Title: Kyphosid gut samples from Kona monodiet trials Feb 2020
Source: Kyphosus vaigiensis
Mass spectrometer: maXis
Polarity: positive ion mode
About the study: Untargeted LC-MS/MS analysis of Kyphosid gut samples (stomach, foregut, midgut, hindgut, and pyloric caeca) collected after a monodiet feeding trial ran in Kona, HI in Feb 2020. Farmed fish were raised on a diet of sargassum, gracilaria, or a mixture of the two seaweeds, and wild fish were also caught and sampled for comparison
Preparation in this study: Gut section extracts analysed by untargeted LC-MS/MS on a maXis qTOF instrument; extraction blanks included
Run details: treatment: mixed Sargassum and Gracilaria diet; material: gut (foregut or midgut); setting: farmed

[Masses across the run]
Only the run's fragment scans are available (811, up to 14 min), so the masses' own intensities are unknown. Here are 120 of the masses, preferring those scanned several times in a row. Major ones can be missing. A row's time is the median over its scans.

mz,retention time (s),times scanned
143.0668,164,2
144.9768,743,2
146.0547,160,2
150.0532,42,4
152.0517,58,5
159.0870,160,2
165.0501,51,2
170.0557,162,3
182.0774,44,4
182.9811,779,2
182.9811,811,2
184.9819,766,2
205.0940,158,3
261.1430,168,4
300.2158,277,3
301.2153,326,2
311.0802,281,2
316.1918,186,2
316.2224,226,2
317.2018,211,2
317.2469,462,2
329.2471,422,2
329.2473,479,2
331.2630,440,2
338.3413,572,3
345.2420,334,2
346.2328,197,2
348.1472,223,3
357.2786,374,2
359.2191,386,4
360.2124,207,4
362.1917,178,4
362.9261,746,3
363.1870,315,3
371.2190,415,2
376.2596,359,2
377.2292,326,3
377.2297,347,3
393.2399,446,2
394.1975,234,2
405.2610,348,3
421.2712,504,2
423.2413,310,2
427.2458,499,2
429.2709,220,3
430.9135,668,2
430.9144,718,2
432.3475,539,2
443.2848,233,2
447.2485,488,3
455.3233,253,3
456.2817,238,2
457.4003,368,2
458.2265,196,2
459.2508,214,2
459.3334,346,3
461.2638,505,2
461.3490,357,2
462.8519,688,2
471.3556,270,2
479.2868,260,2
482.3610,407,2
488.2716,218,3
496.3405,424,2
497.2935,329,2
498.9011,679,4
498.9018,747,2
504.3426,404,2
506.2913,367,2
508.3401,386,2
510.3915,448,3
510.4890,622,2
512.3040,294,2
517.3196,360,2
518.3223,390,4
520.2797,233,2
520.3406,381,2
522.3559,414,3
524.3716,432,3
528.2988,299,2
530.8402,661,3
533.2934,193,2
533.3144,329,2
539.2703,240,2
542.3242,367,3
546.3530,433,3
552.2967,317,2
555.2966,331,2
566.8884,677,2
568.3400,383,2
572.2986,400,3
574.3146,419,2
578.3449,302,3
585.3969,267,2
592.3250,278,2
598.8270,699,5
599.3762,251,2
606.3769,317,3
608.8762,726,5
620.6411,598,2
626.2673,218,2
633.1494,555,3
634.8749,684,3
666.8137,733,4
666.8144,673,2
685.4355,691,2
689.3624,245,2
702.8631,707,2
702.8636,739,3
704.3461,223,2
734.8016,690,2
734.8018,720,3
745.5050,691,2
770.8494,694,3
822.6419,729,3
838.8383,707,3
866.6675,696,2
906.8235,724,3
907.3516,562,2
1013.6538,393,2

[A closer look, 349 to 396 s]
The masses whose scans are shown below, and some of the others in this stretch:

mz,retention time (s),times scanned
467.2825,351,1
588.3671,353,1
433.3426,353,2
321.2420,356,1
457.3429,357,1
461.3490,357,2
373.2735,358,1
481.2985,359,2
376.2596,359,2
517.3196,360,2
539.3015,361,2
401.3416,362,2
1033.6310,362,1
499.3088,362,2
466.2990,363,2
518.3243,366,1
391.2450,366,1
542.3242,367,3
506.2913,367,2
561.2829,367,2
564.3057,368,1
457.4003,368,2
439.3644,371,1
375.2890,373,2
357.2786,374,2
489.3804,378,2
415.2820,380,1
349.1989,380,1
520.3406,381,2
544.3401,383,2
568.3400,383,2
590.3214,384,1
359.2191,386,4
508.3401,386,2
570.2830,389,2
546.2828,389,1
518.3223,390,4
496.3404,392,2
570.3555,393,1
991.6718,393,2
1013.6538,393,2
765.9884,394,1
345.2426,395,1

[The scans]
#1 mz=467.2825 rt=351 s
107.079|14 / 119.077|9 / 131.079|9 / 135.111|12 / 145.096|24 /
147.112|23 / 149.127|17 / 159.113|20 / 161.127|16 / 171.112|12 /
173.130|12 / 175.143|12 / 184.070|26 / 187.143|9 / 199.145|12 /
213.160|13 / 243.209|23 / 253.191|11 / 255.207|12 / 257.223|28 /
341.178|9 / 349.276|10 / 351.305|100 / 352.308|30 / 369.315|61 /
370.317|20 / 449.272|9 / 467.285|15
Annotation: Composition C26H43O5S+; not identified further. Some main peaks are unassigned, so the spectrum may be mixed.

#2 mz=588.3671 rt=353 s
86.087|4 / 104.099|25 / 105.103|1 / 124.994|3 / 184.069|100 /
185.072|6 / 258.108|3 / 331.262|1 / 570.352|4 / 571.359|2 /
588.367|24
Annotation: Ion formula probably C30H55NO8P+.

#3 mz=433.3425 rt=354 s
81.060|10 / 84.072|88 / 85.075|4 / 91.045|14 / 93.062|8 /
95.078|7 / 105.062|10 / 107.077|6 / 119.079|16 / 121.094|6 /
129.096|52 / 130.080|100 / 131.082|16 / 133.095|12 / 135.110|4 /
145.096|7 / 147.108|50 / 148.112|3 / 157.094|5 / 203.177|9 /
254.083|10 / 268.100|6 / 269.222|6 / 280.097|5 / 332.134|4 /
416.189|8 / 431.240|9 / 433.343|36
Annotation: Composition C26H45N2O3+; not identified further. A better scan would help confirm this. Some main peaks are unassigned, so the spectrum may be mixed.

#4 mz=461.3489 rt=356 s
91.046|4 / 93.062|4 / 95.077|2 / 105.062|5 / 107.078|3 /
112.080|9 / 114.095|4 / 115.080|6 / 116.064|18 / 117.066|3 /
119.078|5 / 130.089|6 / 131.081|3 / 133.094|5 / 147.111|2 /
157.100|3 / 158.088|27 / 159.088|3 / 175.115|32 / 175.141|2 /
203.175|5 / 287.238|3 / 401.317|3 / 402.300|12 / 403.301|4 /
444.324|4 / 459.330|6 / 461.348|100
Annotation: Composition C26H45N4O3+; not identified further.

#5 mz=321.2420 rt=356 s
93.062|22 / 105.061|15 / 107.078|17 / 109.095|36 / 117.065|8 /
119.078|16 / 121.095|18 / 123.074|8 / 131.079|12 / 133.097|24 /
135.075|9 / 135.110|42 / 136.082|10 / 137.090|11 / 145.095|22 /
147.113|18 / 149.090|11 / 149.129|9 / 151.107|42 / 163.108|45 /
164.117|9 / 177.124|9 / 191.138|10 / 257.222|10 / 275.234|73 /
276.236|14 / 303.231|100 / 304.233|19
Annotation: Composition C20H33O3+; not identified further. A better scan would help confirm this. Some main peaks are unassigned, so the spectrum may be mixed.

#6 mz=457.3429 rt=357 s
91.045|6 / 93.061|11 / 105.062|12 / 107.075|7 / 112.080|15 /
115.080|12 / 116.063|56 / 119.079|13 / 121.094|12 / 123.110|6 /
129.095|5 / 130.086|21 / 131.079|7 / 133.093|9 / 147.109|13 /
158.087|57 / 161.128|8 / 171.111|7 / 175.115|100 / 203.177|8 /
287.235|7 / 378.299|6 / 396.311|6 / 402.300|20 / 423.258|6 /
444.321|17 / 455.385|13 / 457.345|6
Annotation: Ion formula probably C28H45N2O3+. Some main peaks are unassigned, so the spectrum may be mixed.

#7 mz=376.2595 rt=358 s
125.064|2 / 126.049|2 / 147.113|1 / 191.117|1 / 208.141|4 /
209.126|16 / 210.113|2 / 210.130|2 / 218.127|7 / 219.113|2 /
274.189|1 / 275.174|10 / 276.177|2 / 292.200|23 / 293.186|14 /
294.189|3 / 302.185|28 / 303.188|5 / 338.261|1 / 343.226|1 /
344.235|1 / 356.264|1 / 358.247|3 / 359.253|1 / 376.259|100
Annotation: Composition C21H34N3O3+; not identified further. A better scan would help confirm this.

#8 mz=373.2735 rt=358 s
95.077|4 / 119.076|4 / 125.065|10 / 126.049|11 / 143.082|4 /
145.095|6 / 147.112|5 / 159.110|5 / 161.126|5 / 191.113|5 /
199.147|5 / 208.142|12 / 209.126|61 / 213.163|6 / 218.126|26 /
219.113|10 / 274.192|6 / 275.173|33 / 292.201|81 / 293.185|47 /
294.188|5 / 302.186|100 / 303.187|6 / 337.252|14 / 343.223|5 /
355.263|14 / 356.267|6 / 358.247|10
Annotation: Ion formula probably C24H37O3+. Some main peaks are unassigned, so the spectrum may be mixed.

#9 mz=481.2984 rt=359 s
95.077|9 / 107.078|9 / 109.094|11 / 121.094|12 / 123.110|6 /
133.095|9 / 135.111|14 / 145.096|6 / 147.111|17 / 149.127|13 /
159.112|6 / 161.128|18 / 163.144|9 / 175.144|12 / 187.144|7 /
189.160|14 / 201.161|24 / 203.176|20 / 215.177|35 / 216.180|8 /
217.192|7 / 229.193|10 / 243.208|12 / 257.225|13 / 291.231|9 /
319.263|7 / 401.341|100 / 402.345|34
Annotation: Ion formula probably C27H45O5S+. Another ion of the same compound would help confirm this. Some main peaks are unassigned, so the spectrum may be mixed.

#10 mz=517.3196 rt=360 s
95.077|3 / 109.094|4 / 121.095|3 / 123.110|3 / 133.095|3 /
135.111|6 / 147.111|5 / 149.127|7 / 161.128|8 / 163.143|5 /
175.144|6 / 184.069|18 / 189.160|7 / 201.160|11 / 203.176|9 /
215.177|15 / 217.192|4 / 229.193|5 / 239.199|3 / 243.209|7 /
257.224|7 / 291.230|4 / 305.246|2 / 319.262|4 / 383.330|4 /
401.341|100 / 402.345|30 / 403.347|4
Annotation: Composition C27H49O7S+; not identified further. A better scan would help confirm this.

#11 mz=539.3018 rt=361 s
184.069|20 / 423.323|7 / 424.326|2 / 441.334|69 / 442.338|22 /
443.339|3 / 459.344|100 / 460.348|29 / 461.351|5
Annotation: Ion C27H48NaO7S+, likely [M+Na]+ of C27H48O7S; structure open. A better scan would help confirm this. (p = 0.90).
Annotated peaks:
441.334: C27H46NaO3+ loss of H2O4S
459.344: C27H48NaO4+ loss of SO3

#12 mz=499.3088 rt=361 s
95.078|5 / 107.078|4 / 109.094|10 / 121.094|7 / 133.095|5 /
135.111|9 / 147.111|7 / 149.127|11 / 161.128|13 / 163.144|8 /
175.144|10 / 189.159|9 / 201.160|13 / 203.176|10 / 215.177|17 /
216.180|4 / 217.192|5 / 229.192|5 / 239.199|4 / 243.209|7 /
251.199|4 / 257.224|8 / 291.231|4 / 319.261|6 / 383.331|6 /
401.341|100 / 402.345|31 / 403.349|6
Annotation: Ion formula probably C27H47O6S+. Some main peaks are unassigned, so the spectrum may be mixed.

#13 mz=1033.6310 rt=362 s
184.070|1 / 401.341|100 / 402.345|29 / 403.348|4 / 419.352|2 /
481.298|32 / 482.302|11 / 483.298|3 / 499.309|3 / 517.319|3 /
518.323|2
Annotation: Ion formula probably C54H97O14S2+. (p = 0.74).
Annotated peaks:
401.341: C27H45O2+

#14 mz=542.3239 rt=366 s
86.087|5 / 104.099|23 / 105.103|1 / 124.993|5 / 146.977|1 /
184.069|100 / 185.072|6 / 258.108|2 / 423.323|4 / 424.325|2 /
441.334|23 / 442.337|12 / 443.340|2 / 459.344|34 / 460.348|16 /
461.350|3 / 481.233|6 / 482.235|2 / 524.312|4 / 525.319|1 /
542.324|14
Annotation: Composition C28H49NO7P+; not identified further. A better scan would help confirm this.

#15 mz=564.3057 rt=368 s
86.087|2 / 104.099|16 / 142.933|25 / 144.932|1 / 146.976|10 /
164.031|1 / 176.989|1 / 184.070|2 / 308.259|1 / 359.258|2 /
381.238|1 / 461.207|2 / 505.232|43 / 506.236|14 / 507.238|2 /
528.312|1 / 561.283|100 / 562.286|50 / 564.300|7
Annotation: Composition C28H48NNaO7P+; not identified further.

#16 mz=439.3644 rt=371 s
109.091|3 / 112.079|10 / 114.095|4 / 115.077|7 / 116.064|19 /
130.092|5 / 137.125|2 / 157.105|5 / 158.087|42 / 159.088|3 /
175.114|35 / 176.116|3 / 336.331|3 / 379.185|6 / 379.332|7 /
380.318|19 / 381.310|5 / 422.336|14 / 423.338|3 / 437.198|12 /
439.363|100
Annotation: Composition C24H47N4O3+; not identified further.

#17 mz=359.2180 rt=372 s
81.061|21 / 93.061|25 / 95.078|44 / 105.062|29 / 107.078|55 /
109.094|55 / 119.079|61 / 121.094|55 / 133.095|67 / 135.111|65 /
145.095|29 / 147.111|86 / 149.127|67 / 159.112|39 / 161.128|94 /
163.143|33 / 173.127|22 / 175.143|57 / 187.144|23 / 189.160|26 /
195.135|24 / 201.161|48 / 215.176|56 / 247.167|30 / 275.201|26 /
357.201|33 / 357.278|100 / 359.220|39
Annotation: Ion formula probably C20H32NaO4+. A better scan would help confirm this. Some main peaks are unassigned, so the spectrum may be mixed.

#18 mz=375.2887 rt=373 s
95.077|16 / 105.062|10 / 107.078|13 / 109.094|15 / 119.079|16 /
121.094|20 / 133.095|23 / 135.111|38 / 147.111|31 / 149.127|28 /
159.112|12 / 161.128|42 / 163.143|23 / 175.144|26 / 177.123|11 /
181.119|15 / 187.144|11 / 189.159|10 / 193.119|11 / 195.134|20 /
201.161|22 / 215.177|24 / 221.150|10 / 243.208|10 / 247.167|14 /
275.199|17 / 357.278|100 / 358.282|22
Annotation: Ion C24H39O3+, likely [M+H]+ of C24H38O3; structure open. Some main peaks are unassigned, so the spectrum may be mixed.

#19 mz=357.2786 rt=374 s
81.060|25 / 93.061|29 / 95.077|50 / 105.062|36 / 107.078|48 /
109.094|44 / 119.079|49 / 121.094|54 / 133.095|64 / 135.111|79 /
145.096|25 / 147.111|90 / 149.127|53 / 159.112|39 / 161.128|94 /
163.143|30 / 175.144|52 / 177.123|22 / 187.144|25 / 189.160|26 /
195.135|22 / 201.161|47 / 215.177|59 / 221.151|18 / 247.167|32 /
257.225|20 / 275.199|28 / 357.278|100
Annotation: Elutes with scan 18, and the two masses fit one molecule, C24H38O3, as [M+H]+ there and [M+H-H2O]+ here. So this ion is probably C24H37O2+.

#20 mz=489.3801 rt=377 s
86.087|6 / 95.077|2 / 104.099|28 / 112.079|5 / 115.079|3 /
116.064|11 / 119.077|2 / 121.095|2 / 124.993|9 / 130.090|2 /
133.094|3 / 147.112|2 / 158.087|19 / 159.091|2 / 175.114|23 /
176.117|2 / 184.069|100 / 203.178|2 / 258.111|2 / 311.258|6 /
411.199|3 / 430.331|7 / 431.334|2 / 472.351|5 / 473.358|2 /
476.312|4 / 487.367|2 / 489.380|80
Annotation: Composition C28H49N4O3+; not identified further. A better scan would help confirm this. Some main peaks are unassigned, so the spectrum may be mixed.

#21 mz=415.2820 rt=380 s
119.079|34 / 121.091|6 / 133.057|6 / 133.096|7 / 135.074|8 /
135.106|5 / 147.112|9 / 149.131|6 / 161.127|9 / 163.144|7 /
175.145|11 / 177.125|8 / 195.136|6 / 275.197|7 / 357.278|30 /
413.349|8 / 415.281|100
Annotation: Composition C24H40NaO4+; not identified further.

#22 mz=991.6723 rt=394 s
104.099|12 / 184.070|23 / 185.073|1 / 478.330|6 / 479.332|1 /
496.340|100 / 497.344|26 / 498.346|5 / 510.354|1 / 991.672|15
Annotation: Composition C48H101N2O14P2+; not identified further. (p = 0.98) Likely class: Glycerophospholipids.

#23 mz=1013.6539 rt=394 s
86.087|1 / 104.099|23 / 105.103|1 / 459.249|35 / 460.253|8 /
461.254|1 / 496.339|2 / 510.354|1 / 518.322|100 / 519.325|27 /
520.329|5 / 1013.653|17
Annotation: Composition C48H100N2NaO14P2+; not identified further. (p = 0.99)

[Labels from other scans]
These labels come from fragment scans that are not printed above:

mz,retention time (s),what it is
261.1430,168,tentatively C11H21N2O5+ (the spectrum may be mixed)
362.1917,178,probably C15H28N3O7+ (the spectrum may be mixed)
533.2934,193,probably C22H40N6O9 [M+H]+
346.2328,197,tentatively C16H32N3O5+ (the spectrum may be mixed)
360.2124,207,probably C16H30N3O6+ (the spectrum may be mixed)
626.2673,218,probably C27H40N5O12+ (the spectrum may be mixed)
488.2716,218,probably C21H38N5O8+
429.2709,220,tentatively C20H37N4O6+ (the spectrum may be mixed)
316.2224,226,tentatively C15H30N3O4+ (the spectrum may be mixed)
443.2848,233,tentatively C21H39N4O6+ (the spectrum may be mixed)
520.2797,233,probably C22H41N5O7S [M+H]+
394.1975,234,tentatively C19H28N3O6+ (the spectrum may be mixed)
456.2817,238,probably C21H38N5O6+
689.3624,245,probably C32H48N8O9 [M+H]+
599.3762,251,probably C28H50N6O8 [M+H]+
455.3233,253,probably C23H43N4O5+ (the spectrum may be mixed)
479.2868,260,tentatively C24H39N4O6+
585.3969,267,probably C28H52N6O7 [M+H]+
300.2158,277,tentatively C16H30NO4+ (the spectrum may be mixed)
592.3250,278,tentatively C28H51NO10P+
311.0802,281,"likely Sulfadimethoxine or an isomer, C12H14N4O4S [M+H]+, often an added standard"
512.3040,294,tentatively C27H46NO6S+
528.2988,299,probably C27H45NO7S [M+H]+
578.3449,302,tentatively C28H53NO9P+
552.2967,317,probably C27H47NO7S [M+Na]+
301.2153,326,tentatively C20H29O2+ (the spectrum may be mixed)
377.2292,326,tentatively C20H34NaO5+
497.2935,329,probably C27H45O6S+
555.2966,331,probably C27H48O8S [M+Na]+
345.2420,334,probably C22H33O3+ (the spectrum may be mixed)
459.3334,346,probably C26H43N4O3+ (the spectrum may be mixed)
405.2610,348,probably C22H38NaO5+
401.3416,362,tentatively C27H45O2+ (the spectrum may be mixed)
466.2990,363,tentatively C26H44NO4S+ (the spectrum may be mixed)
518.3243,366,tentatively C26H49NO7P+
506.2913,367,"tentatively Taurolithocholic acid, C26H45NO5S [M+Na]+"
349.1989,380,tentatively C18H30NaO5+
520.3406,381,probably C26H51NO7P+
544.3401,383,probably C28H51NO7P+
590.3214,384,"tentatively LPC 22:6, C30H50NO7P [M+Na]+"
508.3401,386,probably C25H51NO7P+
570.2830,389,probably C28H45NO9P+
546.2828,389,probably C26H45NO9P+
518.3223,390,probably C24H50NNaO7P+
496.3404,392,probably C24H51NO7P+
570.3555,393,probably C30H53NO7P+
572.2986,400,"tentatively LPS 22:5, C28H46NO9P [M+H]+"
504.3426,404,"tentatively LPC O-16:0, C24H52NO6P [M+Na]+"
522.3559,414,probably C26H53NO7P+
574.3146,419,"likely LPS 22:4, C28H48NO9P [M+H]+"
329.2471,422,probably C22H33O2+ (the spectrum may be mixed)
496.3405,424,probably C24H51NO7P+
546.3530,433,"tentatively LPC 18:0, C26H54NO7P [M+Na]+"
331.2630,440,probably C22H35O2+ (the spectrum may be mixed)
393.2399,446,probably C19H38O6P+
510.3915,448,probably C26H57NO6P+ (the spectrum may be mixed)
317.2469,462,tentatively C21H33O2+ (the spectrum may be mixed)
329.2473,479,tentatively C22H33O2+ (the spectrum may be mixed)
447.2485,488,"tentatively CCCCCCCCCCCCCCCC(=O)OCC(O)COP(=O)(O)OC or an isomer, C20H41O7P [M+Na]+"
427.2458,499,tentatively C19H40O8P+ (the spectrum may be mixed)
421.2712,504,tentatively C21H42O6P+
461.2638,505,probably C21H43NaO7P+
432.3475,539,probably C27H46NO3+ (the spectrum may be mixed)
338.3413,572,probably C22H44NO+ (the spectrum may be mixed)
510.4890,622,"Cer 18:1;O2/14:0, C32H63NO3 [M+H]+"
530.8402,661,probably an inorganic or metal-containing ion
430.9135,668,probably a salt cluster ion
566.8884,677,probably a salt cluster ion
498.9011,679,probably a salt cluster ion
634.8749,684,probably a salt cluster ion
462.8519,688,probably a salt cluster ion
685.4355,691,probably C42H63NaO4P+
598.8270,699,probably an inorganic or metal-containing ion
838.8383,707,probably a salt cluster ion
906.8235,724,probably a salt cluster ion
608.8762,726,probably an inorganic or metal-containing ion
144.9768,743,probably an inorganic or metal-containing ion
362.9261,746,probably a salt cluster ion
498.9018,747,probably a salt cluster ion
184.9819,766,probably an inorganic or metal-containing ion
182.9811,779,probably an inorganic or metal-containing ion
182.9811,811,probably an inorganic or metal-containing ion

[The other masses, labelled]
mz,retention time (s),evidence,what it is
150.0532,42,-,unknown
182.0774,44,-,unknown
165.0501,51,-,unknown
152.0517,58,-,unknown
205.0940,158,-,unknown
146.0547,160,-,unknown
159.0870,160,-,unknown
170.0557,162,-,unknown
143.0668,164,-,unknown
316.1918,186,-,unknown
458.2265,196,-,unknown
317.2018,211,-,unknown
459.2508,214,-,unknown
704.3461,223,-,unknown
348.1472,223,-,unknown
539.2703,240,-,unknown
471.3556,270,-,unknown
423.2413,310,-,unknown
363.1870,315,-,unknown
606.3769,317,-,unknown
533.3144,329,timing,probably [M+H]+ of the molecule that gives 555.2966 (C27H48O8S)
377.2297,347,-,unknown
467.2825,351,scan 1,probably C26H43O5S+ (the spectrum may be mixed)
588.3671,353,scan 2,tentatively C30H55NO8P+
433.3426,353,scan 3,probably C26H45N2O3+ (the spectrum may be mixed)
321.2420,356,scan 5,probably C20H33O3+ (the spectrum may be mixed)
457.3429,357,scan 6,tentatively C28H45N2O3+ (the spectrum may be mixed)
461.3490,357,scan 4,probably C26H45N4O3+
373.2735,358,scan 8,tentatively C24H37O3+ (the spectrum may be mixed)
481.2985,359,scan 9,tentatively C27H45O5S+ (the spectrum may be mixed)
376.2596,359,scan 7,probably C21H34N3O3+
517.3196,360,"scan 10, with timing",probably [M+H]+ of the molecule that gives 539.3015 (C27H48O7S)
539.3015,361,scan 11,probably C27H48O7S [M+Na]+
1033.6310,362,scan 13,tentatively C54H97O14S2+
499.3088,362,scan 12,tentatively C27H47O6S+ (the spectrum may be mixed)
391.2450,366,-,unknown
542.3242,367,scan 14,probably C28H49NO7P+
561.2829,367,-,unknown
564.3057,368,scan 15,probably C28H48NNaO7P+
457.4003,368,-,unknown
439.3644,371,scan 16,probably C24H47N4O3+
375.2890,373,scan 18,probably C24H38O3 [M+H]+ (the spectrum may be mixed)
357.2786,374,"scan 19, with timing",probably [M+H-H2O]+ of the molecule that gives 375.2890 (C24H38O3)
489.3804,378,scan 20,probably C28H49N4O3+ (the spectrum may be mixed)
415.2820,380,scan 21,probably C24H40NaO4+
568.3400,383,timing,probably [M+H]+ of the molecule that gives 590.3214 (tentatively LPC 22:6)
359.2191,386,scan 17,tentatively C20H32NaO4+ (the spectrum may be mixed)
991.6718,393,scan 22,C48H101N2O14P2+
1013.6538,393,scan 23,C48H100N2NaO14P2+
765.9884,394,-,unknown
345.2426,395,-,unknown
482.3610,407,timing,probably [M+H]+ of the molecule that gives 504.3426 (tentatively LPC O-16:0)
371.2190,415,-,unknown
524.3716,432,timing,probably [M+H]+ of the molecule that gives 546.3530 (tentatively LPC 18:0)
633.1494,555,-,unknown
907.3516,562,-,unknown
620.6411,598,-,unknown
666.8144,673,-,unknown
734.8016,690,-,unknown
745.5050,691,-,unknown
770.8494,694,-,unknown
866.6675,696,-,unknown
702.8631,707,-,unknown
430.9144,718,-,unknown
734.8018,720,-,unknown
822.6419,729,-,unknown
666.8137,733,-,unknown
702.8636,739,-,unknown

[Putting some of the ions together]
- At 331 s, 2 masses probably come from one molecule, C27H48O8S: 555.2966 [M+Na]+ and 533.3144 [M+H]+.
- At 361 s, 2 masses probably come from one molecule, C27H48O7S: 539.3015 [M+Na]+ and 517.3196 [M+H]+.
- At 373 s, 2 masses probably come from one molecule, C24H38O3: 375.2890 [M+H]+ and 357.2786 [M+H-H2O]+.
- At 384 s, 2 masses probably come from one molecule, tentatively LPC 22:6 (C30H50NO7P): 590.3214 [M+Na]+ and 568.3400 [M+H]+.
- At 404 s, 2 masses probably come from one molecule, tentatively LPC O-16:0 (C24H52NO6P): 504.3426 [M+Na]+ and 482.3610 [M+H]+.
- At 433 s, 2 masses probably come from one molecule, tentatively LPC 18:0 (C26H54NO7P): 546.3530 [M+Na]+ and 524.3716 [M+H]+.